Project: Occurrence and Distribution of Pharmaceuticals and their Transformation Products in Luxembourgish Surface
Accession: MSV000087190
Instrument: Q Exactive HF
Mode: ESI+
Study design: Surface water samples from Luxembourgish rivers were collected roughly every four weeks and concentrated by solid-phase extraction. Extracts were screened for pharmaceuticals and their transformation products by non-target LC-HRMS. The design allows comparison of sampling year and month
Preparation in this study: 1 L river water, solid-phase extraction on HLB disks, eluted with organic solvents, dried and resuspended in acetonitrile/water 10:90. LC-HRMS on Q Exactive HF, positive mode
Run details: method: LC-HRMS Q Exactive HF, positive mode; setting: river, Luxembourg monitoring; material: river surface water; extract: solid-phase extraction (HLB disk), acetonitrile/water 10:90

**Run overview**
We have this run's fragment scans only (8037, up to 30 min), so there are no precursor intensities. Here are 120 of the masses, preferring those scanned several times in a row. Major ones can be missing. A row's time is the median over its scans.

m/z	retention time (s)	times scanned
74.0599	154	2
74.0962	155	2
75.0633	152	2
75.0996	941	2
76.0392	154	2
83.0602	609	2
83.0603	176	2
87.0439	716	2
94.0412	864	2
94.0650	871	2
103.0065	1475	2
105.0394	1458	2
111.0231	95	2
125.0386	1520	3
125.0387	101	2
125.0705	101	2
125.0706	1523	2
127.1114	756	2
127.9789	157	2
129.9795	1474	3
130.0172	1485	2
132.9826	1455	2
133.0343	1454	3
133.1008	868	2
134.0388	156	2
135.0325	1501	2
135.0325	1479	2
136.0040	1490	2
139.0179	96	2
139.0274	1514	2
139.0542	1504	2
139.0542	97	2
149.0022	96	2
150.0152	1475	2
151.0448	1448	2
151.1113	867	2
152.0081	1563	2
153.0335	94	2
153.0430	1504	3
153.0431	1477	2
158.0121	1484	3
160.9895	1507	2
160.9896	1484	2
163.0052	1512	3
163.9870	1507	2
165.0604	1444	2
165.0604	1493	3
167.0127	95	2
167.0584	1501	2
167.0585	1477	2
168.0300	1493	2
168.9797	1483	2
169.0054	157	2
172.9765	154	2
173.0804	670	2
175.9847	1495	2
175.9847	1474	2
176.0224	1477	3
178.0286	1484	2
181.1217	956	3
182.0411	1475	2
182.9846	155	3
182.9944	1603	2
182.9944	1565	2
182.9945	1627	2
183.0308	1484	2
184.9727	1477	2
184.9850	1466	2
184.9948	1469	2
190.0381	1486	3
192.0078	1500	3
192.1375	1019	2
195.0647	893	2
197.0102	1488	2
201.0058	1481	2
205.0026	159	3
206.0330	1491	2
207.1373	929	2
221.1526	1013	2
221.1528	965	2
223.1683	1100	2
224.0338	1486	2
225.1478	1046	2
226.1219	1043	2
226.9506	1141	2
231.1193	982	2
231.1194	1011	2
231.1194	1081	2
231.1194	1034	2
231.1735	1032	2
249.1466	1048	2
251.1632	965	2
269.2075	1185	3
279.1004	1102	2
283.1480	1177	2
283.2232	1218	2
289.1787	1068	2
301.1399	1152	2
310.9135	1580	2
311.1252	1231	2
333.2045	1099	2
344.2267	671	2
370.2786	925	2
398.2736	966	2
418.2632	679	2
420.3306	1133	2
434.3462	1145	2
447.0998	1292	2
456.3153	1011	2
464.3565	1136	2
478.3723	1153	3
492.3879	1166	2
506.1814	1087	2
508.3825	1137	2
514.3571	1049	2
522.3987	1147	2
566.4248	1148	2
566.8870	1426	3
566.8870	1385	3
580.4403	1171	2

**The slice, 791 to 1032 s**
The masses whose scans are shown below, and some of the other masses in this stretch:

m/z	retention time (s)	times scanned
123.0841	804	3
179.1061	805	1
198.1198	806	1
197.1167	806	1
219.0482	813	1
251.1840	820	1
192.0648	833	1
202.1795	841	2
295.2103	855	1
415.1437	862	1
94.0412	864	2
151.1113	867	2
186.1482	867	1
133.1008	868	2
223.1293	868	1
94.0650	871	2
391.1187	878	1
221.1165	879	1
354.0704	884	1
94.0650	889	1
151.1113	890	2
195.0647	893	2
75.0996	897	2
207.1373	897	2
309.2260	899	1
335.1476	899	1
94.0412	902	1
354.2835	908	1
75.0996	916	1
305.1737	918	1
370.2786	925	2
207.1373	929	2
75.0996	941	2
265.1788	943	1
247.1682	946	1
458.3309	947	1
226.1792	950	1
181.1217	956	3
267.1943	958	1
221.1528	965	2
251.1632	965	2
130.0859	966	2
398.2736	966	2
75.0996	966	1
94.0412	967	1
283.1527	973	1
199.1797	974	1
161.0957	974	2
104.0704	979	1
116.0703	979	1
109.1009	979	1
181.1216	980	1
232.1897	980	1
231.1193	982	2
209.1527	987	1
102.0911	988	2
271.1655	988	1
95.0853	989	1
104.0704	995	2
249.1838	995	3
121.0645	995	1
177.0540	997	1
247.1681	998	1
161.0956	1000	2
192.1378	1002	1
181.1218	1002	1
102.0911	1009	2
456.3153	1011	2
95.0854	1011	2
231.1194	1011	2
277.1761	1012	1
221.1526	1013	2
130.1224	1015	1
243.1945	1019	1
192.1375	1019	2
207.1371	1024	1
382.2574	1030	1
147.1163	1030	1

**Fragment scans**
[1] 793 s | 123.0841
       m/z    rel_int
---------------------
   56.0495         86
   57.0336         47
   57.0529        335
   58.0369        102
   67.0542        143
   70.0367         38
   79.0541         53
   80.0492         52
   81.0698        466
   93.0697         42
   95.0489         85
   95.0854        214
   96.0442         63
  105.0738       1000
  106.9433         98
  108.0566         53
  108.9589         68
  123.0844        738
Neutral losses: H2O to 105.0738.

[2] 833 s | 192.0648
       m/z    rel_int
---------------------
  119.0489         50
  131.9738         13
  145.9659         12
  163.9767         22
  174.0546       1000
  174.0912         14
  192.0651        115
Ion C10H10NO3+, likely [M+H]+ of C10H9NO3; structure open.
Fragment ions: m/z 192.0651 C10H10NO3+ precursor | m/z 174.0546 C10H8NO2+ | m/z 119.0489 C8H7O+

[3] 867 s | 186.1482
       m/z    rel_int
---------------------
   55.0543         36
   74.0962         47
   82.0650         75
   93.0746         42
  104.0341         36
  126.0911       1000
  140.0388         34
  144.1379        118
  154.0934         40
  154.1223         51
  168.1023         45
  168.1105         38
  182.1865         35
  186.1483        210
Ion C10H20NO2+, likely [M+H]+ of C10H19NO2; structure open.
Fragment ions: m/z 186.1483 C10H20NO2+ precursor | m/z 154.1223 C9H16NO+ | m/z 144.1379 C8H18NO+ | m/z 126.0911 C7H12NO+ | m/z 82.0650 C5H8N+ | m/z 74.0962 C4H12N+

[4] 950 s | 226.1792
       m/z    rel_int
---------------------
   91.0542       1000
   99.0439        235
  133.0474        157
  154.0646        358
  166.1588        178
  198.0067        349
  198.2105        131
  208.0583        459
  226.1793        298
Neutral losses: C2H4O2 to 166.1588. Small ions: 166.1588 C11H20N+, 99.0439 C5H7O2+.

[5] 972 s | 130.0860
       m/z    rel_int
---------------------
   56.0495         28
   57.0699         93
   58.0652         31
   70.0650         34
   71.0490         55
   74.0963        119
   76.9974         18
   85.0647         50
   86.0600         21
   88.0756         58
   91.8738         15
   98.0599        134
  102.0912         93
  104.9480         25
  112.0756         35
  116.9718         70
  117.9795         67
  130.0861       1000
Ion formula C6H12NO2+; adduct and structure open.
Fragment ions: m/z 130.0861 C6H12NO2+ precursor | m/z 112.0756 C6H10NO+ | m/z 102.0912 C5H12NO+ | m/z 98.0599 C5H8NO+ | m/z 88.0756 C4H10NO+ | m/z 86.0600 C4H8NO+ | m/z 85.0647 C5H9O+ | m/z 74.0963 C4H12N+ | m/z 71.0490 C4H7O+ | m/z 70.0650 C4H8N+ | m/z 58.0652 C3H8N+ | m/z 57.0699 C4H9+ | m/z 56.0495 C3H6N+

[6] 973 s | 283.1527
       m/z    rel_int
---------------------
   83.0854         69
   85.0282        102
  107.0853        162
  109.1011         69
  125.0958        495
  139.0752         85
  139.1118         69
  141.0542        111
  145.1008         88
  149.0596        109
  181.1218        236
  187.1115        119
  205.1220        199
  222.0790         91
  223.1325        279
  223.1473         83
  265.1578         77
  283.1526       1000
Ion C15H23O5+, likely [M+H]+ of C15H22O5; structure open.
Fragment ions: m/z 283.1526 C15H23O5+ precursor | m/z 223.1325 C13H19O3+ | m/z 205.1220 C13H17O2+ | m/z 187.1115 C13H15O+ | m/z 181.1218 C11H17O2+ | m/z 149.0596 C9H9O2+ | m/z 145.1008 C11H13+ | m/z 141.0542 C7H9O3+ | m/z 139.1118 C9H15O+ | m/z 139.0752 C8H11O2+ | m/z 125.0958 C8H13O+ | m/z 109.1011 C8H13+ | m/z 107.0853 C8H11+ | m/z 85.0282 C4H5O2+ | m/z 83.0854 C6H11+

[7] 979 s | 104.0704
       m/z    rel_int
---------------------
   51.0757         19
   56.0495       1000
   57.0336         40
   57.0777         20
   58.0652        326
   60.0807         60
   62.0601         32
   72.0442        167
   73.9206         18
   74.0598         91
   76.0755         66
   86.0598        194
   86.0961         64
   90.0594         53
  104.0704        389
Ion formula C4H10NO2+; adduct and structure open.
Fragment ions: m/z 104.0704 C4H10NO2+ precursor | m/z 86.0598 C4H8NO+ | m/z 76.0755 C3H10NO+ | m/z 74.0598 C3H8NO+ | m/z 72.0442 C3H6NO+ | m/z 60.0807 C3H10N+ | m/z 58.0652 C3H8N+ | m/z 56.0495 C3H6N+

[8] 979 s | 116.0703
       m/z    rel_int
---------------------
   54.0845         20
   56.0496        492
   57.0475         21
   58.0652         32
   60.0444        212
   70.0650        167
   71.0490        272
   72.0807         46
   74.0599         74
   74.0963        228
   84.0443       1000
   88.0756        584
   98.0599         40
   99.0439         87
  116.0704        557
Ion formula C5H10NO2+; adduct and structure open.
Fragment ions: m/z 116.0704 C5H10NO2+ precursor | m/z 99.0439 C5H7O2+ | m/z 98.0599 C5H8NO+ | m/z 88.0756 C4H10NO+ | m/z 84.0443 C4H6NO+ | m/z 74.0599 C3H8NO+ | m/z 72.0807 C4H10N+ | m/z 71.0490 C4H7O+ | m/z 70.0650 C4H8N+ | m/z 60.0444 C2H6NO+ | m/z 56.0496 C3H6N+

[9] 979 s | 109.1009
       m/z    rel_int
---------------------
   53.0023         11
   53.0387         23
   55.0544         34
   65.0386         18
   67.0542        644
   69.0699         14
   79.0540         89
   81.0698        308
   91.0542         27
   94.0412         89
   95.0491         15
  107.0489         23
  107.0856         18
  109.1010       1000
Ion formula C8H13+; adduct and structure open.
Fragment ions: m/z 109.1010 C8H13+ precursor | m/z 81.0698 C6H9+ | m/z 79.0540 C6H7+ | m/z 67.0542 C5H7+ | m/z 55.0544 C4H7+

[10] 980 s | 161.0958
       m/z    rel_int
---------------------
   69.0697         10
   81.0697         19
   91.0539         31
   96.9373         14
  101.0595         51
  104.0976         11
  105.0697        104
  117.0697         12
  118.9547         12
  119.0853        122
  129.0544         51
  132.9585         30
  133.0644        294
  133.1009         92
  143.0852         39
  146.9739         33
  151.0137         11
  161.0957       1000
Ion formula C11H13O+; adduct and structure open.
Fragment ions: m/z 161.0957 C11H13O+ precursor | m/z 143.0852 C11H11+ | m/z 133.1009 C10H13+ | m/z 133.0644 C9H9O+ | m/z 119.0853 C9H11+ | m/z 117.0697 C9H9+ | m/z 105.0697 C8H9+ | m/z 91.0539 C7H7+ | m/z 81.0697 C6H9+

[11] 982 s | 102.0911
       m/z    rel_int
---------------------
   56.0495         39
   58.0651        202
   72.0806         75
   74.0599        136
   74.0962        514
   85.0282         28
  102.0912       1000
Ion formula C5H12NO+; adduct and structure open.
Fragment ions: m/z 102.0912 C5H12NO+ precursor | m/z 74.0962 C4H12N+ | m/z 74.0599 C3H8NO+ | m/z 72.0806 C4H10N+ | m/z 58.0651 C3H8N+ | m/z 56.0495 C3H6N+

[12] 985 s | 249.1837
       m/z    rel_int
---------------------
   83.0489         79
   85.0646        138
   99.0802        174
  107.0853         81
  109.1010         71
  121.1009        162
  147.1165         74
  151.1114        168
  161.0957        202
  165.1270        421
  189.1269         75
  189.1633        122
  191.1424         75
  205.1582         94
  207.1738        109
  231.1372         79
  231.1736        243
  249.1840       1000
Ion formula C16H25O2+; adduct and structure open.
Fragment ions: m/z 249.1840 C16H25O2+ precursor | m/z 231.1736 C16H23O+ | m/z 207.1738 C14H23O+ | m/z 205.1582 C14H21O+ | m/z 191.1424 C13H19O+ | m/z 189.1633 C14H21+ | m/z 189.1269 C13H17O+ | m/z 165.1270 C11H17O+ | m/z 161.0957 C11H13O+ | m/z 151.1114 C10H15O+ | m/z 147.1165 C11H15+ | m/z 121.1009 C9H13+ | m/z 109.1010 C8H13+ | m/z 107.0853 C8H11+ | m/z 99.0802 C6H11O+ | m/z 85.0646 C5H9O+ | m/z 83.0489 C5H7O+

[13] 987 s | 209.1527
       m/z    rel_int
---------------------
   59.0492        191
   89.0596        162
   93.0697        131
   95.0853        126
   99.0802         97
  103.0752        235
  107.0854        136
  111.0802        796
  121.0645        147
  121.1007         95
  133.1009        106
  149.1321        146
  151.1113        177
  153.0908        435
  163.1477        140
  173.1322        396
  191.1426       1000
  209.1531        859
Ion C13H21O2+, likely [M+H]+ of C13H20O2; structure open.
Structure candidates for C13H20O2 [M+H]+, most likely first: CC(=O)C=CC12OC1(C)CCCC2(C)C, p=0.06 | hydroxy-beta-ionone, CC(=O)C=CC1=C(C)CC(O)CC1(C)C, p=0.05 | something else, p=0.89
Fragment ions: m/z 209.1531 C13H21O2+ precursor | m/z 191.1426 C13H19O+ | m/z 173.1322 C13H17+ | m/z 163.1477 C12H19+ | m/z 153.0908 C9H13O2+ | m/z 151.1113 C10H15O+ | m/z 149.1321 C11H17+ | m/z 133.1009 C10H13+ | m/z 121.1007 C9H13+ | m/z 121.0645 C8H9O+ | m/z 111.0802 C7H11O+ | m/z 107.0854 C8H11+ | m/z 103.0752 C5H11O2+ | m/z 99.0802 C6H11O+ | m/z 95.0853 C7H11+ | m/z 93.0697 C7H9+ | m/z 59.0492 C3H7O+

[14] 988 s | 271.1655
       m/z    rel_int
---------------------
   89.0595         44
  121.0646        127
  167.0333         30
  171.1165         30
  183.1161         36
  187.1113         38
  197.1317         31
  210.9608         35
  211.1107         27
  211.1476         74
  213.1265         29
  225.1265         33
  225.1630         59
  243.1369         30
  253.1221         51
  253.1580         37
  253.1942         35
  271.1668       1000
Ion formula C16H24NaO2+; adduct and structure open. This ion alone may not settle the call.
Fragment ions: m/z 271.1668 C16H24NaO2+ precursor | m/z 211.1476 C16H19+ | m/z 197.1317 C15H17+ | m/z 187.1113 C13H15O+ | m/z 183.1161 C14H15+ | m/z 171.1165 C13H15+ | m/z 121.0646 C8H9O+

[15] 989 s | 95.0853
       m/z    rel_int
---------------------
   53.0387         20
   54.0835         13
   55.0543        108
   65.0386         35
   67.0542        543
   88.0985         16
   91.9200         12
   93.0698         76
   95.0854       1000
Ion formula C7H11+; adduct and structure open.
Fragment ions: m/z 95.0854 C7H11+ precursor | m/z 67.0542 C5H7+ | m/z 65.0386 C5H5+ | m/z 55.0543 C4H7+

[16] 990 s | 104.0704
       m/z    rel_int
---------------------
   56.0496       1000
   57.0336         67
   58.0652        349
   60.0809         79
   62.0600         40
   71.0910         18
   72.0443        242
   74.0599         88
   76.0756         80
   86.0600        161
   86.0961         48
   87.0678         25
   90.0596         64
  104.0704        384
Ion formula C4H10NO2+; adduct and structure open.
Fragment ions: m/z 104.0704 C4H10NO2+ precursor | m/z 86.0600 C4H8NO+ | m/z 76.0756 C3H10NO+ | m/z 74.0599 C3H8NO+ | m/z 72.0443 C3H6NO+ | m/z 60.0809 C3H10N+ | m/z 58.0652 C3H8N+ | m/z 57.0336 C3H5O+ | m/z 56.0496 C3H6N+

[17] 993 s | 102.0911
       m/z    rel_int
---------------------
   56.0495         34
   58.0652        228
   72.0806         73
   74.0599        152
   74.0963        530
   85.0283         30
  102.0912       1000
Ion formula C5H12NO+; adduct and structure open.
Fragment ions: m/z 102.0912 C5H12NO+ precursor | m/z 74.0963 C4H12N+ | m/z 74.0599 C3H8NO+ | m/z 72.0806 C4H10N+ | m/z 58.0652 C3H8N+ | m/z 56.0495 C3H6N+

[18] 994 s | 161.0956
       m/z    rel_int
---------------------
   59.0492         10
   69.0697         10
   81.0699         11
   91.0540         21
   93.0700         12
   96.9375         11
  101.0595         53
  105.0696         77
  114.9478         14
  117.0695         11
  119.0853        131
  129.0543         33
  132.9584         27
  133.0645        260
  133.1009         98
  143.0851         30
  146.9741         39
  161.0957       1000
Ion formula C11H13O+; adduct and structure open.
Fragment ions: m/z 161.0957 C11H13O+ precursor | m/z 143.0851 C11H11+ | m/z 133.1009 C10H13+ | m/z 133.0645 C9H9O+ | m/z 119.0853 C9H11+ | m/z 117.0695 C9H9+ | m/z 105.0696 C8H9+ | m/z 93.0700 C7H9+ | m/z 91.0540 C7H7+ | m/z 81.0699 C6H9+ | m/z 59.0492 C3H7O+

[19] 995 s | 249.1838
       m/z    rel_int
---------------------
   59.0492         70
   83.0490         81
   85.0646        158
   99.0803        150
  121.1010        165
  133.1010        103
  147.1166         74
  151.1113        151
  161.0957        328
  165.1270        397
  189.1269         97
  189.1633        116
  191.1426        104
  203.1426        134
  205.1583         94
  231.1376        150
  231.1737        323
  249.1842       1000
Ion formula C16H25O2+; adduct and structure open.
Fragment ions: m/z 249.1842 C16H25O2+ precursor | m/z 231.1737 C16H23O+ | m/z 205.1583 C14H21O+ | m/z 203.1426 C14H19O+ | m/z 191.1426 C13H19O+ | m/z 189.1633 C14H21+ | m/z 189.1269 C13H17O+ | m/z 165.1270 C11H17O+ | m/z 161.0957 C11H13O+ | m/z 151.1113 C10H15O+ | m/z 147.1166 C11H15+ | m/z 133.1010 C10H13+ | m/z 121.1010 C9H13+ | m/z 99.0803 C6H11O+ | m/z 85.0646 C5H9O+ | m/z 83.0490 C5H7O+ | m/z 59.0492 C3H7O+

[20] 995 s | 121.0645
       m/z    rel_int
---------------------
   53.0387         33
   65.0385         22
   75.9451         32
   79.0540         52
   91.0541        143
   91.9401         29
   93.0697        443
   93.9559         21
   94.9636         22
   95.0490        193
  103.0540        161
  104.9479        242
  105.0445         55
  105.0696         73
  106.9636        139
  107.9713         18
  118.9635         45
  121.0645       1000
Ion formula C8H9O+; adduct and structure open.
Fragment ions: m/z 121.0645 C8H9O+ precursor | m/z 103.0540 C8H7+ | m/z 95.0490 C6H7O+ | m/z 93.0697 C7H9+ | m/z 91.0541 C7H7+ | m/z 79.0540 C6H7+ | m/z 65.0385 C5H5+ | m/z 53.0387 C4H5+

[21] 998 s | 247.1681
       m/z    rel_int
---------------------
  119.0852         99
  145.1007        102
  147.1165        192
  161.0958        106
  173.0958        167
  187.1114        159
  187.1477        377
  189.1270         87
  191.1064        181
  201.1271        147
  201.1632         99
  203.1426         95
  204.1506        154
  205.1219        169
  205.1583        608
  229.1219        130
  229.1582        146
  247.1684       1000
Ion formula C16H23O2+; adduct and structure open.
Fragment ions: m/z 247.1684 C16H23O2+ precursor | m/z 229.1582 C16H21O+ | m/z 205.1583 C14H21O+ | m/z 205.1219 C13H17O2+ | m/z 204.1506 C14H20O+• | m/z 203.1426 C14H19O+ | m/z 201.1632 C15H21+ | m/z 201.1271 C14H17O+ | m/z 191.1064 C12H15O2+ | m/z 189.1270 C13H17O+ | m/z 187.1477 C14H19+ | m/z 187.1114 C13H15O+ | m/z 173.0958 C12H13O+ | m/z 161.0958 C11H13O+ | m/z 147.1165 C11H15+ | m/z 145.1007 C11H13+ | m/z 119.0852 C9H11+

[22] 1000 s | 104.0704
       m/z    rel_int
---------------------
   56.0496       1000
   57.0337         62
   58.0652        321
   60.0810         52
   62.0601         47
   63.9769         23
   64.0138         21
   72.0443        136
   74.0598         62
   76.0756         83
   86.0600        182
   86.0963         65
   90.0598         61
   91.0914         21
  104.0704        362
Ion formula C4H10NO2+; adduct and structure open.
Fragment ions: m/z 104.0704 C4H10NO2+ precursor | m/z 86.0600 C4H8NO+ | m/z 76.0756 C3H10NO+ | m/z 74.0598 C3H8NO+ | m/z 72.0443 C3H6NO+ | m/z 62.0601 C2H8NO+ | m/z 60.0810 C3H10N+ | m/z 58.0652 C3H8N+ | m/z 57.0337 C3H5O+ | m/z 56.0496 C3H6N+

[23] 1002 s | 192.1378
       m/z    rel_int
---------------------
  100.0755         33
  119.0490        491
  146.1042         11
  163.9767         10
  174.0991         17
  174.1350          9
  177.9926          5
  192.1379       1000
Ion formula C12H18NO+; adduct and structure open. Likely class: Benzene and substituted derivatives.
Fragment ions: m/z 192.1379 C12H18NO+ precursor | m/z 119.0490 C8H7O+ | m/z 100.0755 C5H10NO+

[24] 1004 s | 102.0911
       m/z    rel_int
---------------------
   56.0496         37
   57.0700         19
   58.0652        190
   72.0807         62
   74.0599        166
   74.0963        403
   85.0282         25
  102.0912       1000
Ion formula C5H12NO+; adduct and structure open.
Fragment ions: m/z 102.0912 C5H12NO+ precursor | m/z 74.0963 C4H12N+ | m/z 74.0599 C3H8NO+ | m/z 72.0807 C4H10N+ | m/z 58.0652 C3H8N+ | m/z 57.0700 C4H9+ | m/z 56.0496 C3H6N+

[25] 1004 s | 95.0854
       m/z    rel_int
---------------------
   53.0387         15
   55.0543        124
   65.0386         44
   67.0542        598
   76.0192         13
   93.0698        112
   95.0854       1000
Ion formula C7H11+; adduct and structure open.
Fragment ions: m/z 95.0854 C7H11+ precursor | m/z 67.0542 C5H7+ | m/z 65.0386 C5H5+ | m/z 55.0543 C4H7+

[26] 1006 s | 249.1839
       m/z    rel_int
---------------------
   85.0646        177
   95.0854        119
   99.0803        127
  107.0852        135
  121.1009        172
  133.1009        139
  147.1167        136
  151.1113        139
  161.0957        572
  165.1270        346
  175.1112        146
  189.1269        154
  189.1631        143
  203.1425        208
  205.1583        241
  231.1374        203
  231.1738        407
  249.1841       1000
Ion C16H25O2+, likely [M+H]+ of C16H24O2; structure open.
Fragment ions: m/z 249.1841 C16H25O2+ precursor | m/z 231.1738 C16H23O+ | m/z 205.1583 C14H21O+ | m/z 203.1425 C14H19O+ | m/z 189.1631 C14H21+ | m/z 189.1269 C13H17O+ | m/z 175.1112 C12H15O+ | m/z 165.1270 C11H17O+ | m/z 161.0957 C11H13O+ | m/z 151.1113 C10H15O+ | m/z 147.1167 C11H15+ | m/z 133.1009 C10H13+ | m/z 121.1009 C9H13+ | m/z 107.0852 C8H11+ | m/z 99.0803 C6H11O+ | m/z 95.0854 C7H11+ | m/z 85.0646 C5H9O+

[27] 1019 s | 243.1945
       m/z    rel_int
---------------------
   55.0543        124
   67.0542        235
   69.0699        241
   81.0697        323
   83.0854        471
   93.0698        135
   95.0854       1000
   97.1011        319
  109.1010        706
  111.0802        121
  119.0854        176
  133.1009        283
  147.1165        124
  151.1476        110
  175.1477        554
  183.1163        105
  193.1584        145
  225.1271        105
Best ion formula, uncertain: C14H27O3+.
Fragment ions: m/z 193.1584 C13H21O+ | m/z 175.1477 C13H19+ | m/z 151.1476 C11H19+ | m/z 147.1165 C11H15+ | m/z 133.1009 C10H13+ | m/z 119.0854 C9H11+ | m/z 111.0802 C7H11O+ | m/z 109.1010 C8H13+ | m/z 97.1011 C7H13+ | m/z 95.0854 C7H11+ | m/z 93.0698 C7H9+ | m/z 83.0854 C6H11+ | m/z 81.0697 C6H9+ | m/z 69.0699 C5H9+ | m/z 67.0542 C5H7+ | m/z 55.0543 C4H7+

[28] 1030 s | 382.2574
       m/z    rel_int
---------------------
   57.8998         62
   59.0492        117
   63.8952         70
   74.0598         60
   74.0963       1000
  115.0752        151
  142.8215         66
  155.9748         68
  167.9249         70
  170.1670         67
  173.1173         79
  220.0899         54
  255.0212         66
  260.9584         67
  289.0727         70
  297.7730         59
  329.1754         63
Best ion formula, uncertain: C21H36NO5+.
Fragment ions: m/z 173.1173 C9H17O3+ | m/z 115.0752 C6H11O2+ | m/z 74.0963 C4H12N+ | m/z 74.0598 C3H8NO+ | m/z 59.0492 C3H7O+

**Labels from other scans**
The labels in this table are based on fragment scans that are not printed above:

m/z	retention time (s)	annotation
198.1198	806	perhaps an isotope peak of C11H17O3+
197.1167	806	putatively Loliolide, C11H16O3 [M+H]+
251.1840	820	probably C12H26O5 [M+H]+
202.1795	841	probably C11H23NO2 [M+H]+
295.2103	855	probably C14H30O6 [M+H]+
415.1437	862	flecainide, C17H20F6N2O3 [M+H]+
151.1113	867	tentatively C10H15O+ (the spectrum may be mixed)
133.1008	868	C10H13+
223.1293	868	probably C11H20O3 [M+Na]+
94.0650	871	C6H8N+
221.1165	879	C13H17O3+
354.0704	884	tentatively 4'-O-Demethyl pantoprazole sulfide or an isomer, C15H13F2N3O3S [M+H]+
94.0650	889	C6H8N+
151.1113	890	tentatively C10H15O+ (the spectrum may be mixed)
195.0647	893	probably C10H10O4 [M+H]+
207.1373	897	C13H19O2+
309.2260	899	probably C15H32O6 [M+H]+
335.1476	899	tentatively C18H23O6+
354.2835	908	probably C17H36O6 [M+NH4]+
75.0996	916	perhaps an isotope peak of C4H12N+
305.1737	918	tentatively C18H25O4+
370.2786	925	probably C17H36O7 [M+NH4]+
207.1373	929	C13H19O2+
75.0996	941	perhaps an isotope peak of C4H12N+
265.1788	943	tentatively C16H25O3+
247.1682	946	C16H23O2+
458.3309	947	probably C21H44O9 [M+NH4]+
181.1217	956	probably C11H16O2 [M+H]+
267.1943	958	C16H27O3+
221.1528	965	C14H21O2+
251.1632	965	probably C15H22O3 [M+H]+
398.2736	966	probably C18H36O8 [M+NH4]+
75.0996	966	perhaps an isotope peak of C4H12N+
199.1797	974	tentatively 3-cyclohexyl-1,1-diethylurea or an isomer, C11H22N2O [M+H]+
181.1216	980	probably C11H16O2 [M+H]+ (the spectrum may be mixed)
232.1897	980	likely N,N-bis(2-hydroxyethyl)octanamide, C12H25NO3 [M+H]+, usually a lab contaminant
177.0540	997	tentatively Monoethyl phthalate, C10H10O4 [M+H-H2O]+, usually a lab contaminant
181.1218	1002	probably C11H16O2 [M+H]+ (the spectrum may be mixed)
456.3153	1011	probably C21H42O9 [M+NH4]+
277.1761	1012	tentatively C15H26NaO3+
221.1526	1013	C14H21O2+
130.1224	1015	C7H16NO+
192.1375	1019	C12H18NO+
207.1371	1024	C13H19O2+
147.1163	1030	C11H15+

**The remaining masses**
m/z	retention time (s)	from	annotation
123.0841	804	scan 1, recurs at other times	unknown (perhaps background, or a peak's tail)
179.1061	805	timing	probably [M+H-H2O]+ of the molecule that gives 197.1167 (putatively Loliolide)
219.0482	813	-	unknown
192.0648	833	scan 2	probably C10H9NO3 [M+H]+
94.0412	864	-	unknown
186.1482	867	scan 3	probably C10H19NO2 [M+H]+
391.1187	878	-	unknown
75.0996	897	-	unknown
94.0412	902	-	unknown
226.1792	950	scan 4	unknown
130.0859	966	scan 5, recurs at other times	C6H12NO2+ (perhaps background, or a peak's tail)
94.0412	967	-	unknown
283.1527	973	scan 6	probably C15H22O5 [M+H]+
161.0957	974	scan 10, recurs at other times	C11H13O+ (perhaps background, or a peak's tail)
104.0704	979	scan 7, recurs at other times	C4H10NO2+ (perhaps background, or a peak's tail)
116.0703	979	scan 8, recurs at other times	C5H10NO2+ (perhaps background, or a peak's tail)
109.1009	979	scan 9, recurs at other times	C8H13+ (perhaps background, or a peak's tail)
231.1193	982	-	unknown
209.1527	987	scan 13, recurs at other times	probably C13H20O2 [M+H]+ (perhaps background, or a peak's tail)
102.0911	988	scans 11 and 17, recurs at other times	C5H12NO+ (perhaps background, or a peak's tail)
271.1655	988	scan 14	probably C16H24NaO2+
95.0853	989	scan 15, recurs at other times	C7H11+ (perhaps background, or a peak's tail)
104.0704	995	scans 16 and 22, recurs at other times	C4H10NO2+ (perhaps background, or a peak's tail)
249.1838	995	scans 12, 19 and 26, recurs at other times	probably C16H24O2 [M+H]+ (perhaps background, or a peak's tail)
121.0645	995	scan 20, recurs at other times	C8H9O+ (perhaps background, or a peak's tail)
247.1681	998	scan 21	C16H23O2+
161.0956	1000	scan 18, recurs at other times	C11H13O+ (perhaps background, or a peak's tail)
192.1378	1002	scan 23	C12H18NO+
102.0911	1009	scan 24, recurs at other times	C5H12NO+ (perhaps background, or a peak's tail)
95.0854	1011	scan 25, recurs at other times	C7H11+ (perhaps background, or a peak's tail)
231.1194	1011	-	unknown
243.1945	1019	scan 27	tentatively C14H27O3+
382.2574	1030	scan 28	tentatively C21H36NO5+

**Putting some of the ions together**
- At 806 s, 2 masses probably come from one molecule, putatively Loliolide (C11H16O3): 197.1167 [M+H]+ and 179.1061 [M+H-H2O]+.